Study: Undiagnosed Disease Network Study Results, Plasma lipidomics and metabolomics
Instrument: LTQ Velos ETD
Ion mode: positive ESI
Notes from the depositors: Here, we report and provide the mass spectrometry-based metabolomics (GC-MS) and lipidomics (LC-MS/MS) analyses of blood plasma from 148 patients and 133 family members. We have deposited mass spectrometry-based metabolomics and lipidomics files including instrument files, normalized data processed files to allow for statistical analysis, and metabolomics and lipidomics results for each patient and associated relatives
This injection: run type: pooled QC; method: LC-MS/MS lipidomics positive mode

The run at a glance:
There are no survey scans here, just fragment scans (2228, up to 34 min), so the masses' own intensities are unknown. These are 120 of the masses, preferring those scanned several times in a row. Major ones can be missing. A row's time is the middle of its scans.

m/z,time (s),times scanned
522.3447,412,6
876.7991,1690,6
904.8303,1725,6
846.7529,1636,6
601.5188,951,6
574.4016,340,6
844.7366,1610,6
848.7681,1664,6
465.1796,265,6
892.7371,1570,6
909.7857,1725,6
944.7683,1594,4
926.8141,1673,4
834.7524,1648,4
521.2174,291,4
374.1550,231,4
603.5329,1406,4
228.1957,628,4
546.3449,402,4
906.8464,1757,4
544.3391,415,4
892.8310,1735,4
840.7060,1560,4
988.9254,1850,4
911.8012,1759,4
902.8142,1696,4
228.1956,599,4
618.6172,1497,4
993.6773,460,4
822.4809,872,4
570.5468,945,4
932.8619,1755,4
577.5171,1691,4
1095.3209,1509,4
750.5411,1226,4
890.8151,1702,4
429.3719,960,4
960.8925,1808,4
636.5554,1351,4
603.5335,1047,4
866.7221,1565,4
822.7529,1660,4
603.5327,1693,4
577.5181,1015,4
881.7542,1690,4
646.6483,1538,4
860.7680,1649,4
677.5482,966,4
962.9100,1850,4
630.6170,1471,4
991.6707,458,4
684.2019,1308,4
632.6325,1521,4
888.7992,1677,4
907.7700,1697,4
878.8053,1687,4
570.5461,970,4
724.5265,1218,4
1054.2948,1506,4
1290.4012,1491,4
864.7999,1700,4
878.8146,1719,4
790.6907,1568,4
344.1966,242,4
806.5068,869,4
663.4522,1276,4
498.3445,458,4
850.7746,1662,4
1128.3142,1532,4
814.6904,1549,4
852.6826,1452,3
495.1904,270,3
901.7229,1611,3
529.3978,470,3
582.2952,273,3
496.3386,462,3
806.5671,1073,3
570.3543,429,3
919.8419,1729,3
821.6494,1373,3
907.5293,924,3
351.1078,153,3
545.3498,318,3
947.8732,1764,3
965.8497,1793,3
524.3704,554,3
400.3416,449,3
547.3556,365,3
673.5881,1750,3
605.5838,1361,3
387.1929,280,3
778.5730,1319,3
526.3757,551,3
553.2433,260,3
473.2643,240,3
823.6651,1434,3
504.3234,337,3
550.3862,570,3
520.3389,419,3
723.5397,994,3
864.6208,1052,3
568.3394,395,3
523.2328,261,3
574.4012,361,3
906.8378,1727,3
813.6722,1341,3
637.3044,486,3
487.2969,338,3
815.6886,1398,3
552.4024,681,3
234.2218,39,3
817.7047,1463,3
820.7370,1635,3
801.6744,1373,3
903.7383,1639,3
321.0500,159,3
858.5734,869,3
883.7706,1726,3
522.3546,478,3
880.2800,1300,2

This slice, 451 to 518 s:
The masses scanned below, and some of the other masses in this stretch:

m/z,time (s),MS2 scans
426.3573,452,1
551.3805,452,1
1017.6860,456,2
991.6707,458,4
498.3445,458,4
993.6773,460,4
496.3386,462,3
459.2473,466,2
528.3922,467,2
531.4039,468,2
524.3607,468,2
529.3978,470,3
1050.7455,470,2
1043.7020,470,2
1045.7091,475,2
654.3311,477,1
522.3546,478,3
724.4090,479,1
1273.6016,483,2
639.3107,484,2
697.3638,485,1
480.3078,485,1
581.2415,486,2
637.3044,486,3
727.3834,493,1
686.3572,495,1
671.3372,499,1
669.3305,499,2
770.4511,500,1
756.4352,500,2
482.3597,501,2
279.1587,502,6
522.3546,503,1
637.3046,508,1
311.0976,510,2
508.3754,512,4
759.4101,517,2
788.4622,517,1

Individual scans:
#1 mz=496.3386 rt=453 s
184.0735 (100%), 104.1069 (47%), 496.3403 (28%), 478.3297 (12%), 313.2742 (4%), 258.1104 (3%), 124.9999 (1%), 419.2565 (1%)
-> [M+H]+ of LPC 16:0, C24H50NO7P (rule-based lipid annotation).
Peak assignments:
104.1069 C5H14NO+
184.0735 C5H15NO4P+
478.3297 C24H49NO6P+
496.3403 C24H51NO7P+ (precursor)

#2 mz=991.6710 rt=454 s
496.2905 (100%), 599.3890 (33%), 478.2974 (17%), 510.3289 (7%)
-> Comes out with scan 1, and together they fit one molecule, C24H50NO7P, as [M+H]+ there and [2M+H]+ here. That would make the ion C48H101N2O14P2+.

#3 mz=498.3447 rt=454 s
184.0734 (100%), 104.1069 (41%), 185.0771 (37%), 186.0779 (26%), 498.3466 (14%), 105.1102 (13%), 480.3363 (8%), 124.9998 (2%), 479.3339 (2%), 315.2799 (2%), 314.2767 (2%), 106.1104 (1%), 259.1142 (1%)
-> Best ion formula, uncertain: C24H51NO7P+. The selected precursor is its M+2 isotope peak. (p = 0.71)

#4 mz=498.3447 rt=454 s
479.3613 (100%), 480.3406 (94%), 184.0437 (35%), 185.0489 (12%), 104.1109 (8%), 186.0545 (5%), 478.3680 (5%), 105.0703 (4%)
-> Best ion formula, uncertain: C24H51NO7P+. The selected precursor is its M+2 isotope peak.

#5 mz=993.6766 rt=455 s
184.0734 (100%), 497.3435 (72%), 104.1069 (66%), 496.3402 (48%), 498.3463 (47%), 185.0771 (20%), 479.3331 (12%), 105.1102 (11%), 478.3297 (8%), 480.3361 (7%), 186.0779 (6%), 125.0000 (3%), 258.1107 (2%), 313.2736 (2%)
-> Best ion formula, uncertain: C48H101N2O14P2+. The selected precursor is its M+2 isotope peak. (p = 0.82)

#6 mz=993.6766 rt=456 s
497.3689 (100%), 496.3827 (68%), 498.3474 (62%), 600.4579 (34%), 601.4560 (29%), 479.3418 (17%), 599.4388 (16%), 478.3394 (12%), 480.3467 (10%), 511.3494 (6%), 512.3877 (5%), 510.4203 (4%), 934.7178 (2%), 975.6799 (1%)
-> Best ion formula, uncertain: C48H101N2O14P2+. The selected precursor is its M+2 isotope peak. (p = 0.84)

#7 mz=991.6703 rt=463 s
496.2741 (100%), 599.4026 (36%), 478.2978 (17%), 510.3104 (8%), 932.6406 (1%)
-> Comes out with scan 1, and the two masses fit one molecule, C24H50NO7P, as [M+H]+ there and [2M+H]+ here. The ion is then C48H101N2O14P2+.
Peak assignments:
510.3104 C24H50NO6P2+
599.4026 C28H60N2O9P+

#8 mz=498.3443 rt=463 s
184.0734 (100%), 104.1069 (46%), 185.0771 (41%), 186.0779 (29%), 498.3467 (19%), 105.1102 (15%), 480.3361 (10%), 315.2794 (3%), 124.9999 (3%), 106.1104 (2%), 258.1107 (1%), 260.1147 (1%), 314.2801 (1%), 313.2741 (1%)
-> Best ion formula, uncertain: C24H51NO7P+. The selected precursor is its M+2 isotope peak. (p = 0.51)

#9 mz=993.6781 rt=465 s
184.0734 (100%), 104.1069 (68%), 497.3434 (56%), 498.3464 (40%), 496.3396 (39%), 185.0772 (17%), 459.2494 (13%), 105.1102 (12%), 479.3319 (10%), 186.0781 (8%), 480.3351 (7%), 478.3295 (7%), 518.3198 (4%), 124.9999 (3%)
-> Best ion formula, uncertain: C48H101N2O14P2+. The selected precursor is its M+2 isotope peak. (p = 0.62)

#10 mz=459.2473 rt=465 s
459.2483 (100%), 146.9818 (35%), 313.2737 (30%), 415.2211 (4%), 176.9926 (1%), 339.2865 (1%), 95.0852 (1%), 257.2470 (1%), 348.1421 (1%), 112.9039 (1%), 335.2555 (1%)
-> [M+Na]+ of C21H41O7P; a weak lead is C=COP(=O)(O)OCC(O)COC(=O)CCCCCCCCCCCCCCC or something close to it. (p = 0.51). Likely class: Glycerophospholipids.
Chance of each structure for C21H41O7P [M+Na]+:
C=COP(=O)(O)OCC(O)COC(=O)CCCCCCCCCCCCCCC (0.25)
CCCCCCCCCCCCCCCC(=O)OCC(O)COP1(=O)OCCO1 (in silico) (0.10)
other (0.65)
Peak assignments:
146.9818 C2H5NaO4P+
313.2737 C19H37O3+
415.2211 C19H37NaO6P+
459.2483 C21H41NaO7P+ (precursor)

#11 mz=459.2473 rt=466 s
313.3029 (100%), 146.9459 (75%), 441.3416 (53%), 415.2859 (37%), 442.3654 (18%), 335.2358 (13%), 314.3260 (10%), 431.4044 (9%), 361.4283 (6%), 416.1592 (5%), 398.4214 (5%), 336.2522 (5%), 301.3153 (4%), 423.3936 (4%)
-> Best ion formula, uncertain: C21H41NaO7P+. A better scan would help confirm this.

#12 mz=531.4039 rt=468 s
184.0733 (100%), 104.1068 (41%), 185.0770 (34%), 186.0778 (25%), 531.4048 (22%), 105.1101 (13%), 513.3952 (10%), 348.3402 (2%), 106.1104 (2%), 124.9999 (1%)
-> Losses from the precursor: H2O to 513.3952. Small ions: 104.1068 C5H14NO+. No formula scored well. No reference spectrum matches.

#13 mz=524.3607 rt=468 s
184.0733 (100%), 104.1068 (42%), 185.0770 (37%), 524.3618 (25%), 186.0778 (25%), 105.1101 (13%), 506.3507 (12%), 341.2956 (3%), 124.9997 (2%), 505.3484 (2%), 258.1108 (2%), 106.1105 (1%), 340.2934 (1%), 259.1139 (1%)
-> Ion formula C26H53NO7P+; adduct and structure open. (p = 0.97) Likely class: Glycerophospholipids. The selected precursor is its M+2 isotope peak.

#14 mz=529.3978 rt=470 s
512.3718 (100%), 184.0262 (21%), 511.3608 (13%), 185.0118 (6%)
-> Best ion formula, uncertain: C32H53N2O4+. A better scan would help confirm this. (p = 0.56).
Peak assignments:
512.3718 C32H50NO4+

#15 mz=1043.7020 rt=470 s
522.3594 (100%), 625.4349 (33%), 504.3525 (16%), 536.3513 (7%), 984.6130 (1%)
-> Ion formula C52H105N2O14P2+; adduct and structure open. This ion alone may not settle the call. Much of the strong signal is not assigned to this ion.

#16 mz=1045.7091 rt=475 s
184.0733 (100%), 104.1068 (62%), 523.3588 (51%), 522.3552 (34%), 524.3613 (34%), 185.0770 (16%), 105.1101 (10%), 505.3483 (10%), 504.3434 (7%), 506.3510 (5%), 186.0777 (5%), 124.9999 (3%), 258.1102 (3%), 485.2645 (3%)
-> Ion formula C52H105N2O14P2+; adduct and structure open. The selected precursor is its M+2 isotope peak. (p = 0.95)

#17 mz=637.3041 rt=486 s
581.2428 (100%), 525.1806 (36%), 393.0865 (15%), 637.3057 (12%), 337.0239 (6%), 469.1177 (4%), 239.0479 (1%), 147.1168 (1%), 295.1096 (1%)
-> Best ion formula, uncertain: C33H51O8P2+. This ion alone may not settle the call. (p = 0.70).
Peak assignments:
337.0239 C11H15O8P2+
393.0865 C15H23O8P2+
469.1177 C21H27O8P2+
525.1806 C25H35O8P2+
581.2428 C29H43O8P2+
637.3057 C33H51O8P2+ (precursor)

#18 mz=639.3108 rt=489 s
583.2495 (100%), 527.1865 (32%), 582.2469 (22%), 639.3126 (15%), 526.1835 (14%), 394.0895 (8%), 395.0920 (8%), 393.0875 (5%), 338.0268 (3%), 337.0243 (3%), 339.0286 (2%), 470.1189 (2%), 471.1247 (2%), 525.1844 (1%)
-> Losses from the precursor: C4H8 to 583.2495. Formula candidates: C31H47N2O12+, score 0.12. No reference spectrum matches.

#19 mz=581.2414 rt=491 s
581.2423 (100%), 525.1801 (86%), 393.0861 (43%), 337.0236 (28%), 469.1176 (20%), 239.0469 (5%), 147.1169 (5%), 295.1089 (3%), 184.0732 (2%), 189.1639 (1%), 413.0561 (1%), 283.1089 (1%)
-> Losses from the precursor: C4H8 to 525.1801. Small ions: 147.1169 C11H15+. Formula candidates: C29H43O8P2+, score 0.25. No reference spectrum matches.

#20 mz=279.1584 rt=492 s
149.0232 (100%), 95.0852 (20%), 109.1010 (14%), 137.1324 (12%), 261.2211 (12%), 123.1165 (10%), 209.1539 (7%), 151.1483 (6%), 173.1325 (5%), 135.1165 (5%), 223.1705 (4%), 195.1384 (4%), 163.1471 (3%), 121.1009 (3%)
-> Likely formula C16H22O4 ([M+H]+, ion C16H23O4+). (p = 0.99).
Peak assignments:
95.0852 C7H11+
109.1010 C8H13+
123.1165 C9H15+
135.1165 C10H15+
137.1324 C10H17+
149.0232 C8H5O3+
151.1483 C11H19+
173.1325 C13H17+
209.1539 C13H21O2+

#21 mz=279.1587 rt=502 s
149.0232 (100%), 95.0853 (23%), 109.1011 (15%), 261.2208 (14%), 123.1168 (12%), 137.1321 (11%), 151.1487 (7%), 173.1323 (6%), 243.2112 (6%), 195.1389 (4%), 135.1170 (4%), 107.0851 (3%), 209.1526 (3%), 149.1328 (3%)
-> Likely formula C16H22O4 ([M+H]+, ion C16H23O4+). (p = 0.99).
Peak assignments:
95.0853 C7H11+
109.1011 C8H13+
123.1168 C9H15+
137.1321 C10H17+
149.0232 C8H5O3+
151.1487 C11H19+
173.1323 C13H17+

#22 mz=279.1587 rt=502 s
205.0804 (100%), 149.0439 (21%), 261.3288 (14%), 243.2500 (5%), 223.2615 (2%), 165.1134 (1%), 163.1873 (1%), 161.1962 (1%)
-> Ion formula C16H23O4+; adduct and structure open. A better scan would help confirm this. Much of the strong signal is not assigned to this ion.

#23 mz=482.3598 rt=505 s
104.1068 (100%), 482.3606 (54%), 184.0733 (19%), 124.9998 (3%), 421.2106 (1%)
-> Probably LPC O-16:0, C24H52NO6P, as [M+H]+. (p = 0.84).
Peak assignments:
104.1068 C5H14NO+
184.0733 C5H15NO4P+
482.3606 C24H53NO6P+ (precursor)

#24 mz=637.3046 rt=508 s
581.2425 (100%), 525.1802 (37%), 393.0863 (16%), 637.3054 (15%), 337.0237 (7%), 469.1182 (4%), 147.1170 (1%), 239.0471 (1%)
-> Losses from the precursor: C4H8 to 581.2425. Formula candidates: C29H49O15+, score 0.89. If right, neutral C29H48O15, [M+H]+. Under C29H49O15+: assigned product ions: 581.2425 C25H41O15+, 525.1802 C21H33O15+, 469.1182 C17H25O15+, 393.0863 C11H21O15+. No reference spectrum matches.

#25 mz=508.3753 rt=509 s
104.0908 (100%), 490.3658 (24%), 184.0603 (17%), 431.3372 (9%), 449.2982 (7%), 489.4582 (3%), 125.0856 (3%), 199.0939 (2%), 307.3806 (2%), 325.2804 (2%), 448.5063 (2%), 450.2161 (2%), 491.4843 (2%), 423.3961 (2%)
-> Best ion formula, uncertain: C26H55NO6P+.

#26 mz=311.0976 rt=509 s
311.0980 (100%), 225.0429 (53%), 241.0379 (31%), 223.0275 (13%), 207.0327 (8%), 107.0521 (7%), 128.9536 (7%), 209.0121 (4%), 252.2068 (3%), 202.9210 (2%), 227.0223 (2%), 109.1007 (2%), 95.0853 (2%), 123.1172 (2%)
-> Likely siloxane background ion. (p = 0.95)

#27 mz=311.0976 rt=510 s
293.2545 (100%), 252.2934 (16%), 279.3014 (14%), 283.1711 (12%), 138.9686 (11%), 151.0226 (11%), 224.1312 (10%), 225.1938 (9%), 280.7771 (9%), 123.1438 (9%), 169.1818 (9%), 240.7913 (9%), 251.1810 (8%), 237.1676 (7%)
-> Likely siloxane background ion. A better scan would help confirm this. (p = 0.93)

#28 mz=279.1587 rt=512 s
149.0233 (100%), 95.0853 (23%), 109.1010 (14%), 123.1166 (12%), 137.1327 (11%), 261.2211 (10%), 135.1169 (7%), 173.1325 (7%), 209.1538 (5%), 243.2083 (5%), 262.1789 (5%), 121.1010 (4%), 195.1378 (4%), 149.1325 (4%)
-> Likely formula C16H22O4 ([M+H]+, ion C16H23O4+). (p = 0.91). Likely class: Benzene and substituted derivatives.
Peak assignments:
95.0853 C7H11+
109.1010 C8H13+
121.1010 C9H13+
123.1166 C9H15+
135.1169 C10H15+
137.1327 C10H17+
149.0233 C8H5O3+
173.1325 C13H17+
195.1378 C12H19O2+
209.1538 C13H21O2+

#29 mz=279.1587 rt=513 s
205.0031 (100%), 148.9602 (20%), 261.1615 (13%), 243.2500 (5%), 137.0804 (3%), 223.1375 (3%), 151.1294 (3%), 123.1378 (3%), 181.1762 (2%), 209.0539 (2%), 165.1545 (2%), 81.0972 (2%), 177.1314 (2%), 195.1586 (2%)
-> Ion formula C16H23O4+; adduct and structure open. A better scan would help confirm this. Much of the strong signal is not assigned to this ion.

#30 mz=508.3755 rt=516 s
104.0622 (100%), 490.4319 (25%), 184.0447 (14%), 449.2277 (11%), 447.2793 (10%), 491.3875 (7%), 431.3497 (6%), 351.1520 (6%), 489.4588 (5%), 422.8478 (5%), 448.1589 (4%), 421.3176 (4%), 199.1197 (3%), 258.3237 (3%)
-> Best ion formula, uncertain: C26H55NO6P+. (p = 0.52)

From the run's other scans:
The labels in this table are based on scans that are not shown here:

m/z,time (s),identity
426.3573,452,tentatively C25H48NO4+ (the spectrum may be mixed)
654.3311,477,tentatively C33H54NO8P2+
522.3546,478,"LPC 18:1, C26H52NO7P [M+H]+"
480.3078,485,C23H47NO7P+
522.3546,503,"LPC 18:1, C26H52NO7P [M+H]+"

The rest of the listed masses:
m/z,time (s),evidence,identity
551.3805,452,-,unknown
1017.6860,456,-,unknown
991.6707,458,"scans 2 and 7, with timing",probably [2M+H]+ of the molecule that gives 496.3386 (LPC 16:0)
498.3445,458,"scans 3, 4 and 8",perhaps an isotope peak of C24H51NO7P+
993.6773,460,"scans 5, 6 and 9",perhaps an isotope peak of C48H101N2O14P2+
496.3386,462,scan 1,"LPC 16:0, C24H50NO7P [M+H]+"
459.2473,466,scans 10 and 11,"tentatively C=COP(=O)(O)OCC(O)COC(=O)CCCCCCCCCCCCCCC or an isomer, C21H41O7P [M+Na]+"
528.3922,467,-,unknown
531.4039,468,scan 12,unknown
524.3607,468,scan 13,perhaps an isotope peak of C26H53NO7P+
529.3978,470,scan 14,tentatively C32H53N2O4+
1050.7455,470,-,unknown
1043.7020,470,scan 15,probably C52H105N2O14P2+ (the spectrum may be mixed)
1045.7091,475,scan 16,perhaps an isotope peak of C52H105N2O14P2+
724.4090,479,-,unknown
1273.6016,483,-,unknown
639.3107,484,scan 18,unknown
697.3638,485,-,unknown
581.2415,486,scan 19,unknown
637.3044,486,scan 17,tentatively C33H51O8P2+
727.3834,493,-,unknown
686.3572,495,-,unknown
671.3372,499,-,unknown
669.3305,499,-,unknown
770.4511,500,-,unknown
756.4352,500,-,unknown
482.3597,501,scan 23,"likely LPC O-16:0, C24H52NO6P [M+H]+"
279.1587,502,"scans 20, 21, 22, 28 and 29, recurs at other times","probably C16H22O4 [M+H]+ (perhaps background, or a peak's tail)"
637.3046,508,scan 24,unknown
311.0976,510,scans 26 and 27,probably a siloxane background ion
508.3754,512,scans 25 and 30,tentatively C26H55NO6P+
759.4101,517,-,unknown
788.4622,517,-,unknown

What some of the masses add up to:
- At 462 s, 2 masses probably come from one molecule, LPC 16:0 (C24H50NO7P): 496.3386 [M+H]+ and 991.6707 [2M+H]+.